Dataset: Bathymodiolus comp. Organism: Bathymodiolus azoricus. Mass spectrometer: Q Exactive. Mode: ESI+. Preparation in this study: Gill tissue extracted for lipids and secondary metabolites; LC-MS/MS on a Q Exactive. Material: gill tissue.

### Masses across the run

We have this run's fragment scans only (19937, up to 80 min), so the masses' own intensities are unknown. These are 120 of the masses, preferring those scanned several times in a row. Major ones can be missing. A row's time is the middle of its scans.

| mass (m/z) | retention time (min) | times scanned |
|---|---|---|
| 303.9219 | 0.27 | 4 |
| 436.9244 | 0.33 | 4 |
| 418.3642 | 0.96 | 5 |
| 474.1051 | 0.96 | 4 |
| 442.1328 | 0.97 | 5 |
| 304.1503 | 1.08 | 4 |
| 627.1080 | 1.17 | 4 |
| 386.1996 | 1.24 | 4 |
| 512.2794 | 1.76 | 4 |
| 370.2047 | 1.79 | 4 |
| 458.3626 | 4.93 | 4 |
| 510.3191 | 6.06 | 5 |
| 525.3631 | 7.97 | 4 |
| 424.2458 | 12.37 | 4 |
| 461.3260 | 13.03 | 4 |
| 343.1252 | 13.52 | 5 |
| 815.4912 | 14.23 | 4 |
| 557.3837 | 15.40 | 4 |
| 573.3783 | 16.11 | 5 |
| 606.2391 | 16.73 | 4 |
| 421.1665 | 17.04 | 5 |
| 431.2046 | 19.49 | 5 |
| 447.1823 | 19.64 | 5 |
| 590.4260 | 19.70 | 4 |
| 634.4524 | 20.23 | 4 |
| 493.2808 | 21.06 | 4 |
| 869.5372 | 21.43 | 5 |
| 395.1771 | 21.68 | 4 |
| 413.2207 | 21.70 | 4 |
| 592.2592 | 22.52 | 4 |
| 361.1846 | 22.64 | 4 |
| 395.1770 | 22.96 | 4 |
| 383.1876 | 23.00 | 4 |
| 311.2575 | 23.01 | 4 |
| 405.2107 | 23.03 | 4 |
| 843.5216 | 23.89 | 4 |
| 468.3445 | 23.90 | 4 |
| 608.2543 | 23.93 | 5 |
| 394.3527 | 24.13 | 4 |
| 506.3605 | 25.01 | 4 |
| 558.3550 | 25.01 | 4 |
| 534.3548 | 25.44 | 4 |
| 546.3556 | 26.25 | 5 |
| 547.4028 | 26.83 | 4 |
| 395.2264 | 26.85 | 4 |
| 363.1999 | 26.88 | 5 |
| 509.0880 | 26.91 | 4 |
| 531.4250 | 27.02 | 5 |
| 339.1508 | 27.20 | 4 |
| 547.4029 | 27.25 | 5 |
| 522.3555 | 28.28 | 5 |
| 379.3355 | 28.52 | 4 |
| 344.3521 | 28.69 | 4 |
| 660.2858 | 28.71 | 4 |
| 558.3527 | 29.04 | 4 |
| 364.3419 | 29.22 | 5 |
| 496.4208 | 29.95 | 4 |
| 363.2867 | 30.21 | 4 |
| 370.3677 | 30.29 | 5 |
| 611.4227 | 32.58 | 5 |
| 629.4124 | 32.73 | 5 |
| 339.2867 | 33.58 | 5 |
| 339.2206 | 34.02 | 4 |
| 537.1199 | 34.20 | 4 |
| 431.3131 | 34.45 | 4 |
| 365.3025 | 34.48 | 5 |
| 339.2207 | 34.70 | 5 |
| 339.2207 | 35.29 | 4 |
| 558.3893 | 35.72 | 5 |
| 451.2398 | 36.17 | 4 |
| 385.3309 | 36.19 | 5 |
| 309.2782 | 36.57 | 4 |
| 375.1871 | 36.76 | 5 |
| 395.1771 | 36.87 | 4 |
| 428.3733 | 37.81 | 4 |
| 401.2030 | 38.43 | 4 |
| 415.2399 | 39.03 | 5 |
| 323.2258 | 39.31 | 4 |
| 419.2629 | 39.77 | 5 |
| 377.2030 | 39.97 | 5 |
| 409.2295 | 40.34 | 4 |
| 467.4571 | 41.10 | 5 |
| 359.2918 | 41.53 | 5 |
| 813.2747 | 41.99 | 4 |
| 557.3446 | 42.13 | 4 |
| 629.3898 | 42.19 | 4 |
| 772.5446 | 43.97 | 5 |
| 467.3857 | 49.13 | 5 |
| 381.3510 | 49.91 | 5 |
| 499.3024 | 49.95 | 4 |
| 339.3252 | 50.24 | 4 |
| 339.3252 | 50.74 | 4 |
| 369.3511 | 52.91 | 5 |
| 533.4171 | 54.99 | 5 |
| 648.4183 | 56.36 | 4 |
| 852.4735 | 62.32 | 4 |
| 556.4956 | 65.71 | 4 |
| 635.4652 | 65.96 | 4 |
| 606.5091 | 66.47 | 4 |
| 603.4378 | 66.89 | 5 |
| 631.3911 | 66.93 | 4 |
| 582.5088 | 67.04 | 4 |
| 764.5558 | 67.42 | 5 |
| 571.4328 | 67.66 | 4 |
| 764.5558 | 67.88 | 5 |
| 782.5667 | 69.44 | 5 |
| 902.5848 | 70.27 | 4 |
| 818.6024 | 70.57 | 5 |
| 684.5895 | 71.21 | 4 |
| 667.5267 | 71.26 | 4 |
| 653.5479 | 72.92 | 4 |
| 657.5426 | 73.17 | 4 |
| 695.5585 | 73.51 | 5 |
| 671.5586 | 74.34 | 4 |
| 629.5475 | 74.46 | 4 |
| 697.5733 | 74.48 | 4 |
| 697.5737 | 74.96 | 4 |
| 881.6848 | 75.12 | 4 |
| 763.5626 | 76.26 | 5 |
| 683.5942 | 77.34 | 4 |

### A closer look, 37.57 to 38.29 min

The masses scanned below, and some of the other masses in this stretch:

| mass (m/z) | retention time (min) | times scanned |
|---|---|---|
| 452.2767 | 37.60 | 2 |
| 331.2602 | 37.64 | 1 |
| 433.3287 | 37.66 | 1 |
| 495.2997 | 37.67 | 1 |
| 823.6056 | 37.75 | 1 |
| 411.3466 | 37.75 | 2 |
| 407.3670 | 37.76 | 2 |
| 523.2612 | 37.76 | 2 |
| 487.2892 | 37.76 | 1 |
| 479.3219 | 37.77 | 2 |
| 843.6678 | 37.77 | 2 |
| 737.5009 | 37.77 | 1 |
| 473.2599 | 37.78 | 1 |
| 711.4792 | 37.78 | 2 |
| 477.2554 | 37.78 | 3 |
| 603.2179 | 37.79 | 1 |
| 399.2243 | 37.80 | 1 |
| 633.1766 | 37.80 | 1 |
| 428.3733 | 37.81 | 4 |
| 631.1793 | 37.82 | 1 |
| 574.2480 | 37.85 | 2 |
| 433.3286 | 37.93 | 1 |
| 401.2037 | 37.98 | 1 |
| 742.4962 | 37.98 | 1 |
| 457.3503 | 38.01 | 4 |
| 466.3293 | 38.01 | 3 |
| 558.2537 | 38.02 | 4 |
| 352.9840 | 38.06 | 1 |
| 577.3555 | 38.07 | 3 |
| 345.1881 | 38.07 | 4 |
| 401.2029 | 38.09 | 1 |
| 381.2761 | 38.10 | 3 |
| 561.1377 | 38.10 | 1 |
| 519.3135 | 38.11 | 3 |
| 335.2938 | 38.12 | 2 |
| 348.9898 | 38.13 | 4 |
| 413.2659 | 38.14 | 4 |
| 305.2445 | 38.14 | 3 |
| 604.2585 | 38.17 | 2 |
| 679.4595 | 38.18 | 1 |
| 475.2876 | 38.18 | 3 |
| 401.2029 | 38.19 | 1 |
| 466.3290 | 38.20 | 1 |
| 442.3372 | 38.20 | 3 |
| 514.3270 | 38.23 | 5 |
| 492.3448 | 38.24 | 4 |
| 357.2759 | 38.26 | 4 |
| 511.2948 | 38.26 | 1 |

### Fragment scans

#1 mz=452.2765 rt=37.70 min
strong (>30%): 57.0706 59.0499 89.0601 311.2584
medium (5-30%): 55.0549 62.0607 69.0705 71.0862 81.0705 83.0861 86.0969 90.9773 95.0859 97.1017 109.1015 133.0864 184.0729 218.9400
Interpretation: The ion is C21H43NO7P+. Class: Glycerophospholipids.
Assigned peaks:
  55.0549 C4H7+
  57.0706 C4H9+
  59.0499 C3H7O+
  62.0607 C2H8NO+
  69.0705 C5H9+
  71.0862 C5H11+
  81.0705 C6H9+
  83.0861 C6H11+
  86.0969 C5H12N+
  89.0601 C4H9O2+
  95.0859 C7H11+
  97.1017 C7H13+
  109.1015 C8H13+
  133.0864 C6H13O3+
  184.0729 C5H15NO4P+
  311.2584 C19H35O3+

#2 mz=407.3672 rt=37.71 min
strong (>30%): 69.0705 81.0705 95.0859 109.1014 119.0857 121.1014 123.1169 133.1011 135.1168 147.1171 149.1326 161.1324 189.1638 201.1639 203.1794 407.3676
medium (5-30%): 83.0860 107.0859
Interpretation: The ion is C30H47+.
Assigned peaks:
  69.0705 C5H9+
  81.0705 C6H9+
  83.0860 C6H11+
  95.0859 C7H11+
  107.0859 C8H11+
  109.1014 C8H13+
  119.0857 C9H11+
  121.1014 C9H13+
  123.1169 C9H15+
  133.1011 C10H13+
  135.1168 C10H15+
  147.1171 C11H15+
  149.1326 C11H17+
  161.1324 C12H17+
  189.1638 C14H21+
  201.1639 C15H21+
  203.1794 C15H23+
  407.3676 C30H47+ precursor

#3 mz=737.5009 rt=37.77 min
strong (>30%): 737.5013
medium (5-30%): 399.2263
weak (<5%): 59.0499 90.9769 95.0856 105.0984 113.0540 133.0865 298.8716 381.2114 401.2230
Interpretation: By mass alone: 133.0865 C6H13O3+, 95.0856 C7H11+, 59.0499 C3H7O+. Commonly read as 133.0865 (polyethylene glycol unit), though other structures fit.

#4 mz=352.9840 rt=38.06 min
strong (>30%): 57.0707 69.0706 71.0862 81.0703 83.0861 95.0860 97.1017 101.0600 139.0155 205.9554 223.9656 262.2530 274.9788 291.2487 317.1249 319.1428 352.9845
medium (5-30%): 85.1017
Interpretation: By mass alone: 101.0600 C5H9O2+, 97.1017 C7H13+, 95.0860 C7H11+, 85.1017 C6H13+, 83.0861 C6H11+, 81.0703 C6H9+, 71.0862 C5H11+, 69.0706 C5H9+.

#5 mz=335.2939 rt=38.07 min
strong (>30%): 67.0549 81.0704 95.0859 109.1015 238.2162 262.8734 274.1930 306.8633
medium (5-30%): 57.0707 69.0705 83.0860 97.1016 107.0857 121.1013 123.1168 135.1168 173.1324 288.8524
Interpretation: Ion formula probably C22H39O2+. A better scan would help confirm this.
Assigned peaks:
  57.0707 C4H9+
  67.0549 C5H7+
  69.0705 C5H9+
  81.0704 C6H9+
  83.0860 C6H11+
  95.0859 C7H11+
  97.1016 C7H13+
  107.0857 C8H11+
  109.1015 C8H13+
  121.1013 C9H13+
  123.1168 C9H15+
  135.1168 C10H15+
  173.1324 C13H17+

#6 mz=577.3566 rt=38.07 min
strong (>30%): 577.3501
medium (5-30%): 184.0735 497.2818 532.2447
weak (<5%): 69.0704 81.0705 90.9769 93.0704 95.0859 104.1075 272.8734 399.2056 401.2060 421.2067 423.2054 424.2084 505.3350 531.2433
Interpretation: By mass alone: 104.1075 C5H14NO+, 95.0859 C7H11+, 93.0704 C7H9+, 81.0705 C6H9+, 69.0704 C5H9+. Commonly read as 104.1075 (choline), though other structures fit.

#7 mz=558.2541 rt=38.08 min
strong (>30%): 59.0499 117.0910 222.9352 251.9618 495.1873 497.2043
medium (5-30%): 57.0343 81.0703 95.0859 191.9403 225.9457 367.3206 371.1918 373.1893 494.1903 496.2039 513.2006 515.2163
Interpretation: By mass alone: 117.0910 C6H13O2+, 95.0859 C7H11+, 81.0703 C6H9+, 59.0499 C3H7O+.

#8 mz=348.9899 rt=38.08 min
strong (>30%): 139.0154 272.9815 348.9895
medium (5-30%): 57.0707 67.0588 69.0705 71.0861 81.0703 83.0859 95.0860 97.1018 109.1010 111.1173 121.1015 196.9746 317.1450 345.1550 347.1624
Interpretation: The ion is C9H18Cl3NaO4P+.

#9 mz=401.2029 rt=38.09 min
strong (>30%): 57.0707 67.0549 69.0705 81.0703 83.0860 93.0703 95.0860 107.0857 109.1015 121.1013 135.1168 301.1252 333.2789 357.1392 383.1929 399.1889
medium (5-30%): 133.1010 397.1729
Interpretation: Neutral losses: H2O to 383.1929. Candidate ion formulas, none certain: C17H29N4O7+, score 0.60. Top candidate: [M+H]+ of C17H28N4O7. Under C17H29N4O7+: fragment formulas: 383.1929 C17H27N4O6+, 135.1168 C10H15+, 133.1010 C10H13+, 121.1013 C9H13+, 109.1015 C8H13+, 107.0857 C8H11+, 95.0860 C7H11+, 93.0703 C7H9+, 83.0860 C6H11+, 81.0703 C6H9+, 69.0705 C5H9+, 67.0549 C5H7+, 57.0707 C4H9+.

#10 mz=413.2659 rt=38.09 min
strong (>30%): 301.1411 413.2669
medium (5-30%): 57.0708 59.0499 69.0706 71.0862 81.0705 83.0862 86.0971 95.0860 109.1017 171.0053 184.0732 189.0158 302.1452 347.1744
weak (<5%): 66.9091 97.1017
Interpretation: By mass alone: 109.1017 C8H13+, 97.1017 C7H13+, 95.0860 C7H11+, 86.0971 C5H12N+, 83.0862 C6H11+, 81.0705 C6H9+, 71.0862 C5H11+, 69.0706 C5H9+.

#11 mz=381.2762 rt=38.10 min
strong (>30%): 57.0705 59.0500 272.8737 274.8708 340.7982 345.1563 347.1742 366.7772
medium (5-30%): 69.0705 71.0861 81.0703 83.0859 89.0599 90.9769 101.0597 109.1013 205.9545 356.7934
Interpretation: Ion formula probably C24H38NaO2+. Another ion of the same compound would help confirm this.

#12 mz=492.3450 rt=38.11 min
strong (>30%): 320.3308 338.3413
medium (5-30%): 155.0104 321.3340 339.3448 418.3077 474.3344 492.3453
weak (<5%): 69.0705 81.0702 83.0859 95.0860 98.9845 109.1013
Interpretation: Likely the lipid LPE O-20:2 (C25H50NO6P, [M+H]+).
Assigned peaks:
  155.0104 C3H8O5P+
  320.3308 C22H42N+
  418.3077 C22H45NO4P+ (loss of C3H6O2)
  474.3344 C25H49NO5P+ (loss of H2O)
  492.3453 C25H51NO6P+ precursor

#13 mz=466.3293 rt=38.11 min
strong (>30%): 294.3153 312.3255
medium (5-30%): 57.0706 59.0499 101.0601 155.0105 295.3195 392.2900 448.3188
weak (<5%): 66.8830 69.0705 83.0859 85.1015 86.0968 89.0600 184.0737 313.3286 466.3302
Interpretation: Likely formula C23H48NO6P ([M+H]+, ion C23H49NO6P+).
Assigned peaks:
  57.0706 C4H9+
  59.0499 C3H7O+
  101.0601 C5H9O2+
  155.0105 C3H8O5P+
  294.3153 C20H40N+
  448.3188 C23H47NO5P+ (loss of H2O)
  466.3302 C23H49NO6P+ precursor

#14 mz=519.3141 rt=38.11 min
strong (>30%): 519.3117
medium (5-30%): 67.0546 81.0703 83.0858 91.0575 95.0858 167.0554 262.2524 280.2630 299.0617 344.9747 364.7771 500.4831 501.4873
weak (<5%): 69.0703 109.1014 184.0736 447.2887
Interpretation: Likely siloxane background ion. A better scan would help confirm this.

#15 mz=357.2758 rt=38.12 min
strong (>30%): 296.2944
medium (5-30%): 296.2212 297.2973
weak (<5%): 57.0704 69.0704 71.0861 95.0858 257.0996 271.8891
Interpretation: The ion is C22H38NaO2+. Another ion of the same compound would help confirm this.

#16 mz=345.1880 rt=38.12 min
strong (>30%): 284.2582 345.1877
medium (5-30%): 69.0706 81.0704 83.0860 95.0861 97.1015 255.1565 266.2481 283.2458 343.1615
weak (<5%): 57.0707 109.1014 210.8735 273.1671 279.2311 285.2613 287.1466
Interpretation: Ion formula probably C15H30NaO7+. This spectrum alone may not be enough to confirm it.

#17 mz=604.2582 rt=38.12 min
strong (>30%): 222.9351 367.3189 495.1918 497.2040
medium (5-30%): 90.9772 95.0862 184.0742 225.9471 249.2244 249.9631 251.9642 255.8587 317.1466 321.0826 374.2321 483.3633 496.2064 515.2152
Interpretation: By mass alone: 95.0862 C7H11+.

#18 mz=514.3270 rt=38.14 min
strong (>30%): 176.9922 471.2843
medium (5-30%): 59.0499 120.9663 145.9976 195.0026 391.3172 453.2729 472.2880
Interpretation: Likely the lipid LPE O-20:2 (C25H50NO6P, [M+Na]+).
Assigned peaks:
  59.0499 C3H7O+
  145.9976 C2H6NNaO3P+
  176.9922 C3H7NaO5P+
  195.0026 C3H9NaO6P+
  471.2843 C23H45NaO6P+ (loss of C2H5N)

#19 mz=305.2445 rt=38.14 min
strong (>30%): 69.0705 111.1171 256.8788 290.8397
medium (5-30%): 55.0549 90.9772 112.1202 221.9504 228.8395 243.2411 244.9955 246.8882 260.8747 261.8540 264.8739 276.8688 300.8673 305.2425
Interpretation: By mass alone: 111.1171 C8H15+, 69.0705 C5H9+, 55.0549 C4H7+.

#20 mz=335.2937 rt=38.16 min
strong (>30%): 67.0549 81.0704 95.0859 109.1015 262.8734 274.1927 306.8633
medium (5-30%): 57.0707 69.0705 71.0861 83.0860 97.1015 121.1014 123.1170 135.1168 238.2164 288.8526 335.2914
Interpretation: Ion formula probably C22H39O2+. A better scan would help confirm this.
Assigned peaks:
  57.0707 C4H9+
  67.0549 C5H7+
  69.0705 C5H9+
  71.0861 C5H11+
  81.0704 C6H9+
  83.0860 C6H11+
  95.0859 C7H11+
  97.1015 C7H13+
  109.1015 C8H13+
  121.1014 C9H13+
  123.1170 C9H15+
  135.1168 C10H15+
  335.2914 C22H39O2+ precursor

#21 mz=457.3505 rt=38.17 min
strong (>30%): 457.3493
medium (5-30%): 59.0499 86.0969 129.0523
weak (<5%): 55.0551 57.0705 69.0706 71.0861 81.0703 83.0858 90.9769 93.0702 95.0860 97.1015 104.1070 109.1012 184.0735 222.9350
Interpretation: By mass alone: 109.1012 C8H13+, 104.1070 C5H14NO+, 97.1015 C7H13+, 95.0860 C7H11+, 93.0702 C7H9+, 86.0969 C5H12N+, 83.0858 C6H11+, 81.0703 C6H9+, 71.0861 C5H11+, 69.0706 C5H9+, 59.0499 C3H7O+, 57.0705 C4H9+.

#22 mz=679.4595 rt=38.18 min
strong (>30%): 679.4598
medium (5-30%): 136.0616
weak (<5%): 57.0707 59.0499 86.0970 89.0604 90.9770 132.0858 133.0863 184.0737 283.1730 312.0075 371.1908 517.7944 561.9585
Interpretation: Ion formula probably C33H68NaO12+. Another ion of the same compound would help confirm this.

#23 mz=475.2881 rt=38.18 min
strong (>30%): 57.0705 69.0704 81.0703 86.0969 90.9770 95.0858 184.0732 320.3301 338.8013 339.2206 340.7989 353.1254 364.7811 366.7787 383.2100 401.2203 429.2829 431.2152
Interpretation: Neutral losses: CH2O2 to 429.2829. By mass alone: 95.0858 C7H11+, 86.0969 C5H12N+, 81.0703 C6H9+, 69.0704 C5H9+, 57.0705 C4H9+.

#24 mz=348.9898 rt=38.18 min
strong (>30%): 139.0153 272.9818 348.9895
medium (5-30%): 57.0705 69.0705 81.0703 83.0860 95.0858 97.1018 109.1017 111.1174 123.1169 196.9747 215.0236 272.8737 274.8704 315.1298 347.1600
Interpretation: Likely formula C9H18Cl3O4P ([M+Na]+, ion C9H18Cl3NaO4P+).
Candidates for C9H18Cl3O4P [M+Na]+, with the chance of each:
  Tris(1-chloro-2-propyl)phosphate, CC(CCl)OP(=O)(OC(C)CCl)OC(C)CCl: 0.10
  Tris(3-chloropropyl) phosphate, O=P(OCCCCl)(OCCCCl)OCCCCl: 0.03
  not listed: 0.87
Assigned peaks:
  57.0705 C4H9+
  69.0705 C5H9+
  81.0703 C6H9+
  83.0860 C6H11+
  95.0858 C7H11+
  97.1018 C7H13+
  109.1017 C8H13+
  111.1174 C8H15+
  123.1169 C9H15+
  272.9818 C6H13Cl2NaO4P+ (loss of C3H5Cl)
  348.9895 C9H18Cl3NaO4P+ precursor

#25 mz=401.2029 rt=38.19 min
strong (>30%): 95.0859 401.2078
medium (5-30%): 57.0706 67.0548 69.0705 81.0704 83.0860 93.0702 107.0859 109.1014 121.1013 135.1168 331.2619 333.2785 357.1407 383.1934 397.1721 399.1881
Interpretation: Neutral losses: H2O to 383.1934. By mass alone: 135.1168 C10H15+, 121.1013 C9H13+, 109.1014 C8H13+, 107.0859 C8H11+, 95.0859 C7H11+, 93.0702 C7H9+, 83.0860 C6H11+, 81.0704 C6H9+, 69.0705 C5H9+, 67.0548 C5H7+, 57.0706 C4H9+.

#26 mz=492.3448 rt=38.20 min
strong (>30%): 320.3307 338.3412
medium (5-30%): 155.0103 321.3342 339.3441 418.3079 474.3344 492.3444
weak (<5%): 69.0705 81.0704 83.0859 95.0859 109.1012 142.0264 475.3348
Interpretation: The ion is C25H51NO6P+.

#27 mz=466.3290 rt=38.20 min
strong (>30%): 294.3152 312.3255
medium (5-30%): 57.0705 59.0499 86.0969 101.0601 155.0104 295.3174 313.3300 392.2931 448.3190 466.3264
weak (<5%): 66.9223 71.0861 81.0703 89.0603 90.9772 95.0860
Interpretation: Likely formula C23H48NO6P ([M+H]+, ion C23H49NO6P+).
Assigned peaks:
  57.0705 C4H9+
  59.0499 C3H7O+
  71.0861 C5H11+
  86.0969 C5H12N+
  95.0860 C7H11+
  101.0601 C5H9O2+
  155.0104 C3H8O5P+
  294.3152 C20H40N+
  392.2931 C20H43NO4P+ (loss of C3H6O2)
  448.3190 C23H47NO5P+ (loss of H2O)
  466.3264 C23H49NO6P+ precursor

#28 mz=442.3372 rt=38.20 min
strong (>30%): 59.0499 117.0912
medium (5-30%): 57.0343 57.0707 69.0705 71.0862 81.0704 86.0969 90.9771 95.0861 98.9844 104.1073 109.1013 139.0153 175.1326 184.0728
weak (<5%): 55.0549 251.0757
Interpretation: Likely PPG (7), CC(O)COC(C)COC(C)COC(C)COC(C)COC(C)COC(C)CO or a close isomer (C21H44O8, [M+NH4]+).
Candidates for C21H44O8 [M+NH4]+, with the chance of each:
  PPG (7), CC(O)COC(C)COC(C)COC(C)COC(C)COC(C)COC(C)CO: 0.32
  CC(O)COCC(C)OCC(C)OCC(C)OCC(C)OCC(C)OCC(C)O: 0.06
  not listed: 0.62
Assigned peaks:
  57.0343 C3H5O+
  57.0707 C4H9+
  59.0499 C3H7O+
  69.0705 C5H9+
  71.0862 C5H11+
  81.0704 C6H9+
  95.0861 C7H11+
  109.1013 C8H13+
  117.0912 C6H13O2+
  175.1326 C9H19O3+

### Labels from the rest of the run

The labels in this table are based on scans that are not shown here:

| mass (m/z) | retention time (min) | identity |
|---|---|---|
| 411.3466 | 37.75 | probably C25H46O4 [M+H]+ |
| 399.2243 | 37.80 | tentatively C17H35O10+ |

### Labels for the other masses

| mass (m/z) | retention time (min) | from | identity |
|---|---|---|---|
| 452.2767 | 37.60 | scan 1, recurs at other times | C21H43NO7P+ (perhaps background, or a peak's tail) |
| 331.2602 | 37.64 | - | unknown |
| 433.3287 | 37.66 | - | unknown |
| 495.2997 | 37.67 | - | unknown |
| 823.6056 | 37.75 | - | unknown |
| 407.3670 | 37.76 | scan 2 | C30H47+ |
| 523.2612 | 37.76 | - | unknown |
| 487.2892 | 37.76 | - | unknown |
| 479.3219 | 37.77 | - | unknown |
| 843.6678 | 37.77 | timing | probably [2M+Na]+ of the molecule that gives 411.3466 (C25H46O4) |
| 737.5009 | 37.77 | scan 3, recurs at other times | unknown (perhaps background, or a peak's tail) |
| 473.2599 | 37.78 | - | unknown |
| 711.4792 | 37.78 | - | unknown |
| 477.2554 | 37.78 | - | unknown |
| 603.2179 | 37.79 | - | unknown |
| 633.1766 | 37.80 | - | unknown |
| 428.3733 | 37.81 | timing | probably [M+NH4]+ of the molecule that gives 411.3466 (C25H46O4) |
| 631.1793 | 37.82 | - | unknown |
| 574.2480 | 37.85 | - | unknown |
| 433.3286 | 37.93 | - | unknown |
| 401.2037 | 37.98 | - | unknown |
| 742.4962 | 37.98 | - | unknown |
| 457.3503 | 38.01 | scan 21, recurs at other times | unknown (perhaps background, or a peak's tail) |
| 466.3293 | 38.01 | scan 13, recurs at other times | probably C23H48NO6P [M+H]+ (perhaps background, or a peak's tail) |
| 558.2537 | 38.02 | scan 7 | unknown |
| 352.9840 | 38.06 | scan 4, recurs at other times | unknown (perhaps background, or a peak's tail) |
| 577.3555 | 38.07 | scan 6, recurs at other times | unknown (perhaps background, or a peak's tail) |
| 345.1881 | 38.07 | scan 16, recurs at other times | tentatively C15H30NaO7+ (perhaps background, or a peak's tail) |
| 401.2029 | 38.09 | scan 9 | unknown |
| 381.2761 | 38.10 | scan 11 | tentatively C24H38NaO2+ |
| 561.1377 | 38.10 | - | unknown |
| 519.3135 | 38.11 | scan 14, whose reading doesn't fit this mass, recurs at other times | unknown (perhaps background, or a peak's tail) |
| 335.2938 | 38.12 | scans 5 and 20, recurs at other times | tentatively C22H39O2+ (perhaps background, or a peak's tail) |
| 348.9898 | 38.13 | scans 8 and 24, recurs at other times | probably C9H18Cl3O4P [M+Na]+ (perhaps background, or a peak's tail) |
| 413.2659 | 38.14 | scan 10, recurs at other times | unknown (perhaps background, or a peak's tail) |
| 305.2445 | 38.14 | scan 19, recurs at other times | unknown (perhaps background, or a peak's tail) |
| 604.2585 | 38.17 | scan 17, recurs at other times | unknown (perhaps background, or a peak's tail) |
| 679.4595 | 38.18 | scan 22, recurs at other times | tentatively C33H68NaO12+ (perhaps background, or a peak's tail) |
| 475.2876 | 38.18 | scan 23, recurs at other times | unknown (perhaps background, or a peak's tail) |
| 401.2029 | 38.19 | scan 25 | unknown |
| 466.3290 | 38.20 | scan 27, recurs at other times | probably C23H48NO6P [M+H]+ (perhaps background, or a peak's tail) |
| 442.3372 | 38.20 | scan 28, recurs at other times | likely PPG (7) or an isomer, C21H44O8 [M+NH4]+, usually a lab contaminant (perhaps background, or a peak's tail) |
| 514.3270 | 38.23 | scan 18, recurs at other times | likely LPE O-20:2, C25H50NO6P [M+Na]+ (perhaps background, or a peak's tail) |
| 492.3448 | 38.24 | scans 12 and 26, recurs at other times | likely LPE O-20:2, C25H50NO6P [M+H]+ (perhaps background, or a peak's tail) |
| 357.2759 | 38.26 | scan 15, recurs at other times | probably C22H38NaO2+ (perhaps background, or a peak's tail) |
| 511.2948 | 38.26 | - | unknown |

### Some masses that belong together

- At 37.75 min, 3 masses probably come from one molecule, C25H46O4: 411.3466 [M+H]+, 428.3733 [M+NH4]+ and 843.6678 [2M+Na]+.